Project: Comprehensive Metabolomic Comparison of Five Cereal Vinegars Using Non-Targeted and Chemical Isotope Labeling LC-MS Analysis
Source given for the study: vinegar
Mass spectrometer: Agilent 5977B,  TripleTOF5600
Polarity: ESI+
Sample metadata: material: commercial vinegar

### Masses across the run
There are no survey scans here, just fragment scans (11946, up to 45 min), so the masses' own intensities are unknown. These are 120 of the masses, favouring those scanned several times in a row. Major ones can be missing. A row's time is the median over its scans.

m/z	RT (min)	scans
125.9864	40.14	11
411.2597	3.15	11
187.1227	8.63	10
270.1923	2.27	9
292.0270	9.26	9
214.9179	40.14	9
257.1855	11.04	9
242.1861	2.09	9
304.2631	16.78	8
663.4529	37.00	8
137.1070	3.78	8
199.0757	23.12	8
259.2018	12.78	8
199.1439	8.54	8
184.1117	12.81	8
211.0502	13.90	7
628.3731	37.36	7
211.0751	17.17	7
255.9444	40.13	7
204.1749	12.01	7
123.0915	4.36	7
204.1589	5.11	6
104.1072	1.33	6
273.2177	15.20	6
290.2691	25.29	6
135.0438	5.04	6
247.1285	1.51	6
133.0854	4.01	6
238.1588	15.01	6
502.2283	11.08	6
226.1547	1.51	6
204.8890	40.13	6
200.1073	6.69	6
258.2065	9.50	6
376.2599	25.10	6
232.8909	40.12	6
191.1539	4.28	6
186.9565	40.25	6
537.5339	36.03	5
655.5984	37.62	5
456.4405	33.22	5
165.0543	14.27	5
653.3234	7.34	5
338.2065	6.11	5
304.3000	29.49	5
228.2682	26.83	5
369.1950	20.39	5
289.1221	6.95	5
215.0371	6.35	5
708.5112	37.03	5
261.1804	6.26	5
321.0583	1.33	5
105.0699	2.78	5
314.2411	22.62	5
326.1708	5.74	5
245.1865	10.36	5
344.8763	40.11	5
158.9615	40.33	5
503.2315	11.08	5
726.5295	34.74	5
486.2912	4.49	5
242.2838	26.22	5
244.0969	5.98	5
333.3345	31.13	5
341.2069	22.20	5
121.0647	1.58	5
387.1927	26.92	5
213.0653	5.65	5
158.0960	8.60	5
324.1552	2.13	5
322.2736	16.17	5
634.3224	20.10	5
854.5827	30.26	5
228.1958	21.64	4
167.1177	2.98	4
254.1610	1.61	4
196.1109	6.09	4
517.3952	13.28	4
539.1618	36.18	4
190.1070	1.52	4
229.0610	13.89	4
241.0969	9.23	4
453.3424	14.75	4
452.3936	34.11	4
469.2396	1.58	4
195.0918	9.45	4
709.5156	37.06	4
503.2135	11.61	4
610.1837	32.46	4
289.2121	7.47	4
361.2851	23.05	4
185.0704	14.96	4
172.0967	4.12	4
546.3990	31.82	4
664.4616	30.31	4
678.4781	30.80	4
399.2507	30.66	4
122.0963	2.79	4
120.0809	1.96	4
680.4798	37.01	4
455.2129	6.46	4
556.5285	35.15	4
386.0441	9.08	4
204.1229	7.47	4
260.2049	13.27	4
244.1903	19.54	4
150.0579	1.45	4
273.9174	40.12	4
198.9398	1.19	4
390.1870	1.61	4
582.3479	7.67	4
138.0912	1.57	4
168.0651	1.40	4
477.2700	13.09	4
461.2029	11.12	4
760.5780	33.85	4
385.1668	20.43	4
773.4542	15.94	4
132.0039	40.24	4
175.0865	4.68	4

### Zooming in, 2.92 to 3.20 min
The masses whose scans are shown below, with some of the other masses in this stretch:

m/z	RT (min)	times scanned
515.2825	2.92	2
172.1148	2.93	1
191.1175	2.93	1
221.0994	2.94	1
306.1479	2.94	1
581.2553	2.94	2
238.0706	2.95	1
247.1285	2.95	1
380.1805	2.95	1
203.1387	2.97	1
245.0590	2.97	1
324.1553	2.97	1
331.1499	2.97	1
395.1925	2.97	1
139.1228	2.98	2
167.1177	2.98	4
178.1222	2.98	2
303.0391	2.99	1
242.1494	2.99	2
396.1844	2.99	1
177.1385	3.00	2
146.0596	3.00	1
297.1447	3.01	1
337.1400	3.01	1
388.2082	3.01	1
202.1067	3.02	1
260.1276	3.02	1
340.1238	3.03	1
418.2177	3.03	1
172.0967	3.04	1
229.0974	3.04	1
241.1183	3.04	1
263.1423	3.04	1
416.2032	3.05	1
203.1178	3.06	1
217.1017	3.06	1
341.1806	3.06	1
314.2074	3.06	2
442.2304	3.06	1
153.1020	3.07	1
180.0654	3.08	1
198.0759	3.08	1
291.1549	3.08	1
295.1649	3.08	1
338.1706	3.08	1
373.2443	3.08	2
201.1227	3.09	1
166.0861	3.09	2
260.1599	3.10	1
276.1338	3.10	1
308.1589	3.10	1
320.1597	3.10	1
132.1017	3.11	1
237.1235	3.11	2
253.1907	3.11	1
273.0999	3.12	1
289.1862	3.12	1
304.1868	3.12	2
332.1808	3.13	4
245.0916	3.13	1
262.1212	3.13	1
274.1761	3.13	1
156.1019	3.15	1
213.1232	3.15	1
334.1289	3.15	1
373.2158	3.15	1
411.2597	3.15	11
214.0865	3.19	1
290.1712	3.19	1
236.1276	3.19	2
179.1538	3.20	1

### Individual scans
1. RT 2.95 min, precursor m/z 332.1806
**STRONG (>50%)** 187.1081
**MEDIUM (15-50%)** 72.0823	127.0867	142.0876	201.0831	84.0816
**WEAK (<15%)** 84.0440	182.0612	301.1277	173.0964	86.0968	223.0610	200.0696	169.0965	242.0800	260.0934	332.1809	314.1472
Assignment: Tentatively Asp-Val-Val, CC(C)C(NC(=O)C(NC(=O)C(N)CC(=O)O)C(C)C)C(=O)O or a related isomer (C14H25N3O6, [M+H]+). Likely class: Polypeptides. This scan alone may not settle the call.
Assigned peaks: 84.0440 = C4H6NO+; 84.0816 = C5H10N+; 86.0968 = C5H12N+; 127.0867 = C6H11N2O+; 142.0876 = C7H12NO2+ (loss of C7H14N2O4); 169.0965 = C8H13N2O2+ (loss of C6H13NO4); 173.0964 = C12H13O+; 182.0612 = C12H8NO+; 187.1081 = C8H15N2O3+ (loss of C6H11NO3); 200.0696 = C9H12O5+•; 332.1809 = C14H26N3O6+ precursor

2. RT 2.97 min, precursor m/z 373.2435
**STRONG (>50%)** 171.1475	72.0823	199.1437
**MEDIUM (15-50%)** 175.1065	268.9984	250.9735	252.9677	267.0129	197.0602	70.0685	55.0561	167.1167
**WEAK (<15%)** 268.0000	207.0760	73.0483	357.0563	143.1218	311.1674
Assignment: Ion formula probably C17H33N4O5+.

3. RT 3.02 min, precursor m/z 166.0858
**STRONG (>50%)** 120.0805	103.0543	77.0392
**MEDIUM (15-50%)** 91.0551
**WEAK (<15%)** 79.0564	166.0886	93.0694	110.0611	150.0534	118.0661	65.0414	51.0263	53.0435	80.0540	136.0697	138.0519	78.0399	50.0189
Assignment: Ion C9H12NO2+, likely [M+H]+ of C9H11NO2; structure open.
Assigned peaks: 77.0392 = C6H5+ (loss of C3H7NO2); 91.0551 = C7H7+ (loss of C2H5NO2); 93.0694 = C7H9+ (loss of C2H3NO2); 103.0543 = C8H7+ (loss of CH5NO2); 110.0611 = C6H8NO+ (loss of C3H4O); 118.0661 = C8H8N+ (loss of CH4O2); 120.0805 = C8H10N+ (loss of CH2O2); 166.0886 = C9H12NO2+ precursor
Ranked candidates for C9H11NO2 [M+H]+: Phenylalanine, NC(Cc1ccccc1)C(=O)O 16%; something else 84%

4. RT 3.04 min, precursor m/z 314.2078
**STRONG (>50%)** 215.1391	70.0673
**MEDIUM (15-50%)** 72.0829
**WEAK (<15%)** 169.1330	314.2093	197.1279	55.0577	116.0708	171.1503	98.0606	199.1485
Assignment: Ion C15H28N3O4+, likely [M+H]+ of C15H27N3O4; structure open. Likely class: Carboxylic acids and derivatives.
Assigned peaks: 116.0708 = C5H10NO2+ (loss of C10H18N2O2); 169.1330 = C9H17N2O+ (loss of C6H11NO3); 197.1279 = C10H17N2O2+ (loss of C5H11NO2); 215.1391 = C10H19N2O3+ (loss of C5H9NO); 314.2093 = C15H28N3O4+ precursor
Ranked candidates for C15H27N3O4 [M+H]+: Val-Pro-Val, CC(C)C(N)C(=O)N1CCCC1C(=O)NC(C(=O)O)C(C)C 22%; Pro-Val-Val, CC(C)C(NC(=O)C(NC(=O)C1CCCN1)C(C)C)C(=O)O 8%; Val-Val-Pro, CC(C)C(N)C(=O)NC(C(=O)N1CCCC1C(=O)O)C(C)C 6%; something else 64%

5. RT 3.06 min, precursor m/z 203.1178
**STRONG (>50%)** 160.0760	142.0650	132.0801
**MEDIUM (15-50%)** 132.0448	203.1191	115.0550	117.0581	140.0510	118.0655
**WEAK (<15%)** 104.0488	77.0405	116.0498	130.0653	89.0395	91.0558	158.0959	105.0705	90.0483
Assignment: Tentatively 2'-methylspiro[1H-indole-3,3'-pyrrolidine]-2-one, CC1NCCC12C(=O)Nc1ccccc12 or a related isomer (C12H14N2O, [M+H]+).
Assigned peaks: 89.0395 = C7H5+ (loss of C5H10N2O); 104.0488 = C7H6N+ (loss of C5H9NO); 115.0550 = C9H7+ (loss of C3H8N2O); 116.0498 = C8H6N+ (loss of C4H9NO); 117.0581 = C8H7N+•; 118.0655 = C8H8N+ (loss of C4H7NO); 130.0653 = C9H8N+ (loss of C3H7NO); 132.0448 = C8H6NO+ (loss of C4H9N); 132.0801 = C9H10N+ (loss of C3H5NO); 140.0510 = C10H6N+; 142.0650 = C10H8N+ (loss of C2H7NO); 158.0959 = C11H12N+ (loss of CH3NO); 160.0760 = C10H10NO+ (loss of C2H5N); 203.1191 = C12H15N2O+ precursor
Ranked candidates for C12H14N2O [M+H]+: 2'-methylspiro[1H-indole-3,3'-pyrrolidine]-2-one, CC1NCCC12C(=O)Nc1ccccc12 38%; something else 62%

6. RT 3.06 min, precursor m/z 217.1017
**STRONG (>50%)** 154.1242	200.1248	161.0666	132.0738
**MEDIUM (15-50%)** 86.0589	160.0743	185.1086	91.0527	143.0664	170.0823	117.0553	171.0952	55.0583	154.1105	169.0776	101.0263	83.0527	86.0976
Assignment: Small ions: 154.1242 C9H16NO+, 86.0976 C5H12N+. Commonly read as 86.0976 (leucine or isoleucine immonium), though other structures fit.

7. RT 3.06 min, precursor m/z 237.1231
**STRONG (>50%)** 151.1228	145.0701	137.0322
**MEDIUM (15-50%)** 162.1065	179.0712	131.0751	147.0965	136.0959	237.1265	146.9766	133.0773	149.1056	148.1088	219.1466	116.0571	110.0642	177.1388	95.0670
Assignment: Ion formula C12H17N2O3+; adduct and structure open. This ion alone may not settle the call.

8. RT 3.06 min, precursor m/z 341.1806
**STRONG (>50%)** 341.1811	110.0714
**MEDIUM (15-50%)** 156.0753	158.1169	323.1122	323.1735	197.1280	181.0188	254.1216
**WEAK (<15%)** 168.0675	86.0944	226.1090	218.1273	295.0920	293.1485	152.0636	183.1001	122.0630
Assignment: Ion C15H25N4O5+, likely [M+H]+ of C15H24N4O5; structure open. This scan alone may not settle the call.
Assigned peaks: 110.0714 = C5H8N3+; 152.0636 = C12H8+•; 168.0675 = C11H8N2+•; 183.1001 = C8H13N3O2+•; 197.1280 = C10H17N2O2+ (loss of C5H8N2O3); 226.1090 = C11H16NO4+ (loss of C4H9N3O); 323.1735 = C15H23N4O4+ (loss of H2O); 341.1811 = C15H25N4O5+ precursor
Ranked candidates for C15H24N4O5 [M+H]+: CCC(C)C(NC(=O)C(C)O)C(=O)NC(Cc1cnc[nH]1)C(=O)O (in silico) 5%; CC(C)CC(NC(=O)C(C)O)C(=O)NC(Cc1cnc[nH]1)C(=O)O (in silico) 5%; something else 90%

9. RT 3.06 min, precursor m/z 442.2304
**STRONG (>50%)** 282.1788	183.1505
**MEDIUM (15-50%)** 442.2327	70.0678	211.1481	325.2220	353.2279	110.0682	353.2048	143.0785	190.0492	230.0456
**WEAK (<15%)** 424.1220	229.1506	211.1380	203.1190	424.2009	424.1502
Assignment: Not annotated.

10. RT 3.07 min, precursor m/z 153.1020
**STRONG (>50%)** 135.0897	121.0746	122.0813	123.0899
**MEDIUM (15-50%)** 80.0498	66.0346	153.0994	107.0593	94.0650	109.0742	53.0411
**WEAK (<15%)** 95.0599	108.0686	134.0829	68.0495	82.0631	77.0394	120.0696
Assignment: Ion formula probably C8H13N2O+. This spectrum alone may not be enough to confirm it.

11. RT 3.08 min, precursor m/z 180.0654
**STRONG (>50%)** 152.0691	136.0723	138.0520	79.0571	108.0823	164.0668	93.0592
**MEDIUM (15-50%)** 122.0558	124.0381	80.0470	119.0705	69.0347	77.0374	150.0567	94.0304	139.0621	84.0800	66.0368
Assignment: Ion formula C9H10NO3+; adduct and structure open. This ion alone may not settle the call.

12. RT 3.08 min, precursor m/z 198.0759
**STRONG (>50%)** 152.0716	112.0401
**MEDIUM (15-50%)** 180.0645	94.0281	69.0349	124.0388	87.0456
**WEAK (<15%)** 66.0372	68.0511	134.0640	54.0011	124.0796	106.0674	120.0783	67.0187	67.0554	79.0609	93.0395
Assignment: Ion formula C9H12NO4+; adduct and structure open.
Assigned peaks: 94.0281 = C5H4NO+ (loss of C4H8O3); 112.0401 = C5H6NO2+ (loss of C4H6O2); 124.0388 = C6H6NO2+ (loss of C3H6O2); 152.0716 = C8H10NO2+ (loss of CH2O2)

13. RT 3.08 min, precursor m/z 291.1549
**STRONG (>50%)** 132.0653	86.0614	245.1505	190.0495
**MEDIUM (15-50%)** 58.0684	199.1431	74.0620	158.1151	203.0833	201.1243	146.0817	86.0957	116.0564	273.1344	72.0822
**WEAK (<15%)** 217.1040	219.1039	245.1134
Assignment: Ion C12H23N2O6+, likely [M+H]+ of C12H22N2O6; structure open. Likely class: Carboxylic acids and derivatives.
Assigned peaks: 86.0614 = C4H8NO+; 86.0957 = C5H12N+; 132.0653 = C5H10NO3+ (loss of C7H13NO3); 146.0817 = C6H12NO3+ (loss of C6H11NO3); 201.1243 = C9H17N2O3+ (loss of C3H6O3); 203.0833 = C11H11N2O2+; 245.1134 = C10H17N2O5+ (loss of C2H6O); 245.1505 = C11H21N2O4+ (loss of CH2O2)
Ranked candidates for C12H22N2O6 [M+H]+: O=C(O)CN1CCOCCN(CC(=O)O)CCOCC1 5%; CCC(C)C(NC(=O)CN(CCO)CC(=O)O)C(=O)O (in silico) 5%; something else 90%

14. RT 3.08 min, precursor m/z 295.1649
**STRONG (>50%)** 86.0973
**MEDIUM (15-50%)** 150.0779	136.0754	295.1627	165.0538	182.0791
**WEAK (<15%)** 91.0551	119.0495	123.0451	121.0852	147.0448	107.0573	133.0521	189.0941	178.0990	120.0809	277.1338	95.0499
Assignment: Likely H-Leu-Tyr-OH, CC(C)CC(N)C(=O)NC(Cc1ccc(O)cc1)C(=O)O or a close isomer (C15H22N2O4, [M+H]+). Likely class: Carboxylic acids and derivatives.
Assigned peaks: 86.0973 = C5H12N+; 91.0551 = C7H7+; 95.0499 = C6H7O+; 119.0495 = C8H7O+ (loss of C7H16N2O3); 120.0809 = C8H10N+ (loss of C7H13NO4); 121.0852 = C5H13O3+ (loss of C10H10N2O); 123.0451 = C7H7O2+ (loss of C8H16N2O2); 136.0754 = C8H10NO+ (loss of C7H13NO3); 147.0448 = C9H7O2+ (loss of C6H16N2O2); 165.0538 = C9H9O3+ (loss of C6H14N2O); 295.1627 = C15H23N2O4+ precursor
Ranked candidates for C15H22N2O4 [M+H]+: H-Leu-Tyr-OH, CC(C)CC(N)C(=O)NC(Cc1ccc(O)cc1)C(=O)O 50%; Ile-Tyr, CCC(C)C(N)C(=O)NC(Cc1ccc(O)cc1)C(=O)O 23%; 2-(6-aminohexanoylamino)-3-(4-hydroxyphenyl)propanoic acid, NCCCCCC(=O)NC(Cc1ccc(O)cc1)C(=O)O 5%; something else 22%

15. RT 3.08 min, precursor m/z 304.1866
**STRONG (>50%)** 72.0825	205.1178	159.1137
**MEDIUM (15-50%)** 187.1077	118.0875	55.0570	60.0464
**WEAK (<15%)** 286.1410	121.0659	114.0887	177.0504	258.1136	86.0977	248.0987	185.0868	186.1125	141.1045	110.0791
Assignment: Ion C13H26N3O5+, likely [M+H]+ of C13H25N3O5; structure open.
Assigned peaks: 86.0977 = C5H12N+; 118.0875 = C5H12NO2+ (loss of C8H14N2O3); 121.0659 = C8H9O+; 159.1137 = C7H15N2O2+ (loss of C6H11NO3); 177.0504 = C5H9N2O5+ (loss of C8H17N); 186.1125 = C9H16NO3+ (loss of C4H10N2O2); 187.1077 = C8H15N2O3+ (loss of C5H11NO2); 205.1178 = C8H17N2O4+ (loss of C5H9NO)
Ranked candidates for C13H25N3O5 [M+H]+: Val-Ser-Val, CC(C)C(N)C(=O)NC(CO)C(=O)NC(C(=O)O)C(C)C 49%; something else 51%

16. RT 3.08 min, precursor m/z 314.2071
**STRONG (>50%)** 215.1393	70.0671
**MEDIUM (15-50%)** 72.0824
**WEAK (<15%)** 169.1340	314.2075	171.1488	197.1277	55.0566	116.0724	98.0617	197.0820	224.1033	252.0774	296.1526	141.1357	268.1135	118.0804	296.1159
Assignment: Ion formula probably C15H28N3O4+. This ion alone may not settle the call.
Assigned peaks: 169.1340 = C9H17N2O+ (loss of C6H11NO3); 171.1488 = C9H19N2O+ (loss of C6H9NO3); 197.1277 = C10H17N2O2+ (loss of C5H11NO2); 215.1393 = C10H19N2O3+ (loss of C5H9NO); 314.2075 = C15H28N3O4+ precursor

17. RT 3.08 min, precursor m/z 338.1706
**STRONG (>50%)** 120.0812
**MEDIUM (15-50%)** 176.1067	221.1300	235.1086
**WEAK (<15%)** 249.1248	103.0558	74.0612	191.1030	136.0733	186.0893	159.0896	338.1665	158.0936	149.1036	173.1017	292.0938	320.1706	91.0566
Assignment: Tentatively Phe-Thr-Ala, CC(NC(=O)C(NC(=O)C(N)Cc1ccccc1)C(C)O)C(=O)O or a related isomer (C16H23N3O5, [M+H]+).
Assigned peaks: 74.0612 = C3H8NO+; 120.0812 = C8H10N+; 158.0936 = C6H12N3O2+ (loss of C10H12O3); 176.1067 = C11H14NO+ (loss of C5H10N2O4); 191.1030 = C7H15N2O4+ (loss of C9H9NO); 221.1300 = C12H17N2O2+ (loss of C4H7NO3); 235.1086 = C12H15N2O3+ (loss of C4H9NO2); 249.1248 = C13H17N2O3+ (loss of C3H7NO2)
Ranked candidates for C16H23N3O5 [M+H]+: Phe-Thr-Ala, CC(NC(=O)C(NC(=O)C(N)Cc1ccccc1)C(C)O)C(=O)O 36%; something else 64%

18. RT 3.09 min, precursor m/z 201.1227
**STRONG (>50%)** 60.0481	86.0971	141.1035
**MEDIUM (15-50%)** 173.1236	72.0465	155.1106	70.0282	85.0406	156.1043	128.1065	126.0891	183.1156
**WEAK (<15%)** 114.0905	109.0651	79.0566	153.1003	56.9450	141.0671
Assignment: Ion formula probably C9H17N2O3+. Possibly formed in the source.

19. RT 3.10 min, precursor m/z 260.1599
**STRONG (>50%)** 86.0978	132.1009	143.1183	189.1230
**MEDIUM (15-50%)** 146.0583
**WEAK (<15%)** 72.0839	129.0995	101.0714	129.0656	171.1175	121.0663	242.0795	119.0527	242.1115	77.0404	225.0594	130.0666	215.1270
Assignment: Ion formula C11H22N3O4+; adduct and structure open. This scan alone may not settle the call.

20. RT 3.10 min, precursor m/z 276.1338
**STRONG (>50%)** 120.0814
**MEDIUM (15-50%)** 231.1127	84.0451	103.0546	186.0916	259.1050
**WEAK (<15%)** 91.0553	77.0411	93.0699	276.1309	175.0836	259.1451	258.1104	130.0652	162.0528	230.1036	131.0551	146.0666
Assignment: Ion formula C14H18N3O3+; adduct and structure open. Likely class: Carboxylic acids and derivatives.
Assigned peaks: 84.0451 = C4H6NO+ (loss of C10H12N2O2); 91.0553 = C7H7+ (loss of C7H11N3O3); 93.0699 = C7H9+ (loss of C7H9N3O3); 103.0546 = C8H7+ (loss of C6H11N3O3); 120.0814 = C8H10N+ (loss of C6H8N2O3); 186.0916 = C12H12NO+ (loss of C2H6N2O2); 231.1127 = C13H15N2O2+ (loss of CH3NO)

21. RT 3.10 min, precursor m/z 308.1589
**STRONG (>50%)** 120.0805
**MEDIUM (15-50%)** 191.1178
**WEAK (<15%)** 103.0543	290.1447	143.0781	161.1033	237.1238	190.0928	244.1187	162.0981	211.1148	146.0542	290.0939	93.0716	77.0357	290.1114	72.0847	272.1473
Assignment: Small ions: 120.0805 C8H10N+, 103.0543 C8H7+. Commonly read as 120.0805 (phenylalanine immonium), though other structures fit. Formula candidates: C15H22N3O4+, score 0.25.

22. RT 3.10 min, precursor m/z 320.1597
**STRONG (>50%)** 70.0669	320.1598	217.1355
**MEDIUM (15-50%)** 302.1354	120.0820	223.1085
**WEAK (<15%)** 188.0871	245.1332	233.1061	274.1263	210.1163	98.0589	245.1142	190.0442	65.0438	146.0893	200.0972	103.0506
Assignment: Ion formula C16H22N3O4+; adduct and structure open. This ion alone may not settle the call.

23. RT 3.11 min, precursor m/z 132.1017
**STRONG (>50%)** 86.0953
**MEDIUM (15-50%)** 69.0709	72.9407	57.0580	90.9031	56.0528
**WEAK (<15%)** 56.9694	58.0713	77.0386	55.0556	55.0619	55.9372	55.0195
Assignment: Ion formula C6H14NO2+; adduct and structure open. Possibly formed in the source.

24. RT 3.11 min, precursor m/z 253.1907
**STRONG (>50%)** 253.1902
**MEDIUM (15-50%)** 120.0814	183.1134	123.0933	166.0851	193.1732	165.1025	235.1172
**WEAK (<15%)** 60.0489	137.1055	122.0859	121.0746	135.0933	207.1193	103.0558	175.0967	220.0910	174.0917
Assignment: Small ions: 120.0814 C8H10N+. Commonly read as 120.0814 (phenylalanine immonium), though other structures fit.

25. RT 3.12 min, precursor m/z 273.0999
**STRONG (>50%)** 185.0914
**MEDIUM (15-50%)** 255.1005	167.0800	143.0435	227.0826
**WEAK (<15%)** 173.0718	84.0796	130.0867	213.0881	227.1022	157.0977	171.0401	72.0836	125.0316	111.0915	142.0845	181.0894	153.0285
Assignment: Small ions: 111.0915 C6H11N2+. Formula candidates: C11H18N2O4P+, score 0.09.

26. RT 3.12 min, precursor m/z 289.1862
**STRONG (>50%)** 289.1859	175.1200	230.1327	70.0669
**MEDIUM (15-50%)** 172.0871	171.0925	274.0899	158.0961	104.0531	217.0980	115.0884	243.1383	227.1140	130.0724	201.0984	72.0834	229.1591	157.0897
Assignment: Ion C12H25N4O4+, likely [M+H]+ of C12H24N4O4; structure open.

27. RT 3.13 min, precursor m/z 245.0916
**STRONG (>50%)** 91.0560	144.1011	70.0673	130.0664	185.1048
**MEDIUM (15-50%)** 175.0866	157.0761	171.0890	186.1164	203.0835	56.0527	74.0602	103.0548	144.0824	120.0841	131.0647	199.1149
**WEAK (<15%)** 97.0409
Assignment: Ion formula probably C13H13N2O3+.

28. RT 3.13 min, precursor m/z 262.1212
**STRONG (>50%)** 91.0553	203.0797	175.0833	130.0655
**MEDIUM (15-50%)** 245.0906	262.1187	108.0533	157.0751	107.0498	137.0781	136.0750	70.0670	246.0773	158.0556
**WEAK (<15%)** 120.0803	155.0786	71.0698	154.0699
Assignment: Small ions: 130.0655 C9H8N+, 107.0498 C7H7O+, 91.0553 C7H7+. Commonly read as 130.0655 (indole methylene), 91.0553 (benzyl or tropylium), though other structures fit.

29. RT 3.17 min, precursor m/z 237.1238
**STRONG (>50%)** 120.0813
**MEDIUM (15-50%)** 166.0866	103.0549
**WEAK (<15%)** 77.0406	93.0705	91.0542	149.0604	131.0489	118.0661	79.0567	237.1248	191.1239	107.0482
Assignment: Ion C12H17N2O3+, likely [M+H]+ of C12H16N2O3; structure open. Likely class: Carboxylic acids and derivatives.
Assigned peaks: 93.0705 = C7H9+ (loss of C5H8N2O3); 103.0549 = C8H7+ (loss of C4H10N2O3); 120.0813 = C8H10N+ (loss of C4H7NO3); 166.0866 = C9H12NO2+ (loss of C3H5NO); 237.1248 = C12H17N2O3+ precursor
Ranked candidates for C12H16N2O3 [M+H]+: 2-(ethylcarbamoylamino)-3-phenylpropanoic acid, CCNC(=O)NC(Cc1ccccc1)C(=O)O 14%; Ala-phe, CC(N)C(=O)NC(Cc1ccccc1)C(=O)O 11%; beta-Ala-Phe, NCCC(=O)NC(Cc1ccccc1)C(=O)O 5%; something else 70%

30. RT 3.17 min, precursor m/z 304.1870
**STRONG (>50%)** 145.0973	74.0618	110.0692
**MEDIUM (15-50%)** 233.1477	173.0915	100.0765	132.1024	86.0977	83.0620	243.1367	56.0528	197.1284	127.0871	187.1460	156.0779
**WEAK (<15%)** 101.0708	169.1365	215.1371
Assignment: Ion C13H26N3O5+, likely [M+H]+ of C13H25N3O5; structure open.
Assigned peaks: 86.0977 = C5H12N+; 100.0765 = C5H10NO+; 101.0708 = C4H9N2O+; 127.0871 = C6H11N2O+ (loss of C7H15NO4); 132.1024 = C6H14NO2+ (loss of C7H12N2O3); 145.0973 = C6H13N2O2+ (loss of C7H13NO3); 156.0779 = C6H10N3O2+ (loss of C7H16O3); 173.0915 = C7H13N2O3+ (loss of C6H13NO2); 197.1284 = C10H17N2O2+ (loss of C3H9NO3)

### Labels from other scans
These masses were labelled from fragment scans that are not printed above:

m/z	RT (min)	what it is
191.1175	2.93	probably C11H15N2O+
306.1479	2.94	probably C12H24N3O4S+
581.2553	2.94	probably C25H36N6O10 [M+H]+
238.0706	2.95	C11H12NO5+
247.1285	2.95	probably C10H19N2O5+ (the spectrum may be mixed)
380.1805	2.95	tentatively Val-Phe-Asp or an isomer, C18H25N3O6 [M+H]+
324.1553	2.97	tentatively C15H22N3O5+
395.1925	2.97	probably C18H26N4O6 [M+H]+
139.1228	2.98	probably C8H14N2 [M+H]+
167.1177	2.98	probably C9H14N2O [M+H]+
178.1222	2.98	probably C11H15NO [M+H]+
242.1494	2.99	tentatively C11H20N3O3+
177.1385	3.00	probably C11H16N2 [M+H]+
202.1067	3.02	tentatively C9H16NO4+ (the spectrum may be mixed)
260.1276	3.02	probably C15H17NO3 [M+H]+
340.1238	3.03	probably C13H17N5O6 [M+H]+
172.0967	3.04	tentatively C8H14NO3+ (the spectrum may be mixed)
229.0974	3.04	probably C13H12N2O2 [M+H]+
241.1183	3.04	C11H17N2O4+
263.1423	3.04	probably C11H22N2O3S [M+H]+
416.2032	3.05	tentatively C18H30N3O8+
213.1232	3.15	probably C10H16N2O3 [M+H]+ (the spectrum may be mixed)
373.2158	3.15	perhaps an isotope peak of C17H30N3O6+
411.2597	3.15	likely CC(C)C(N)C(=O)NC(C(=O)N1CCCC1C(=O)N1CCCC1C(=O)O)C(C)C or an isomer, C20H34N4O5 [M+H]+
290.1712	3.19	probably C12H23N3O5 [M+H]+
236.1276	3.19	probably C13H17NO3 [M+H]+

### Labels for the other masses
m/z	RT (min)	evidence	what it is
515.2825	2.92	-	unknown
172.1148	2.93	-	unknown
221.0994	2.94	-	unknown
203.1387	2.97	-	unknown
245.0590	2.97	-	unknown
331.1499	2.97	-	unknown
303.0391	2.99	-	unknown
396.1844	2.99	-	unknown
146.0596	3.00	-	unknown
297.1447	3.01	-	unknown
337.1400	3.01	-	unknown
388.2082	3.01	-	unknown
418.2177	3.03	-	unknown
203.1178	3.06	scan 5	tentatively 2'-methylspiro[1H-indole-3,3'-pyrrolidine]-2-one or an isomer, C12H14N2O [M+H]+
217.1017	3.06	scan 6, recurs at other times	unknown (perhaps background, or a peak's tail)
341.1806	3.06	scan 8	probably C15H24N4O5 [M+H]+
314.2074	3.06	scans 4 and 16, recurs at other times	probably C15H27N3O4 [M+H]+ (perhaps background, or a peak's tail)
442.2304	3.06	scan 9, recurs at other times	unknown (perhaps background, or a peak's tail)
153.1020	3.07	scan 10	tentatively C8H13N2O+
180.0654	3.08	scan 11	probably C9H10NO3+
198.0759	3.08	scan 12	C9H12NO4+
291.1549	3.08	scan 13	probably C12H22N2O6 [M+H]+
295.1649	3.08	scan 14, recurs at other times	likely H-Leu-Tyr-OH or an isomer, C15H22N2O4 [M+H]+ (perhaps background, or a peak's tail)
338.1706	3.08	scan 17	tentatively Phe-Thr-Ala or an isomer, C16H23N3O5 [M+H]+
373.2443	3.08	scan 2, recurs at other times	tentatively C17H33N4O5+ (perhaps background, or a peak's tail)
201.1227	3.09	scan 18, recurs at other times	tentatively C9H17N2O3+ (perhaps background, or a peak's tail)
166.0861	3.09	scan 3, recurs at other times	probably C9H11NO2 [M+H]+ (perhaps background, or a peak's tail)
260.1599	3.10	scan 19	probably C11H22N3O4+
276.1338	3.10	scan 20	C14H18N3O3+
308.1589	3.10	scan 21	unknown
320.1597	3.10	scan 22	probably C16H22N3O4+
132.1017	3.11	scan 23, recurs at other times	probably C6H14NO2+ (perhaps background, or a peak's tail)
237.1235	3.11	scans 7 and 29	probably C12H16N2O3 [M+H]+
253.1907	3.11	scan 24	unknown
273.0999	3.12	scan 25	unknown
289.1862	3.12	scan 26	probably C12H24N4O4 [M+H]+
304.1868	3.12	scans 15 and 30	probably C13H25N3O5 [M+H]+
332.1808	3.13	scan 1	tentatively Asp-Val-Val or an isomer, C14H25N3O6 [M+H]+
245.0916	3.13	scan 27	tentatively C13H13N2O3+
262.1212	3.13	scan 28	unknown
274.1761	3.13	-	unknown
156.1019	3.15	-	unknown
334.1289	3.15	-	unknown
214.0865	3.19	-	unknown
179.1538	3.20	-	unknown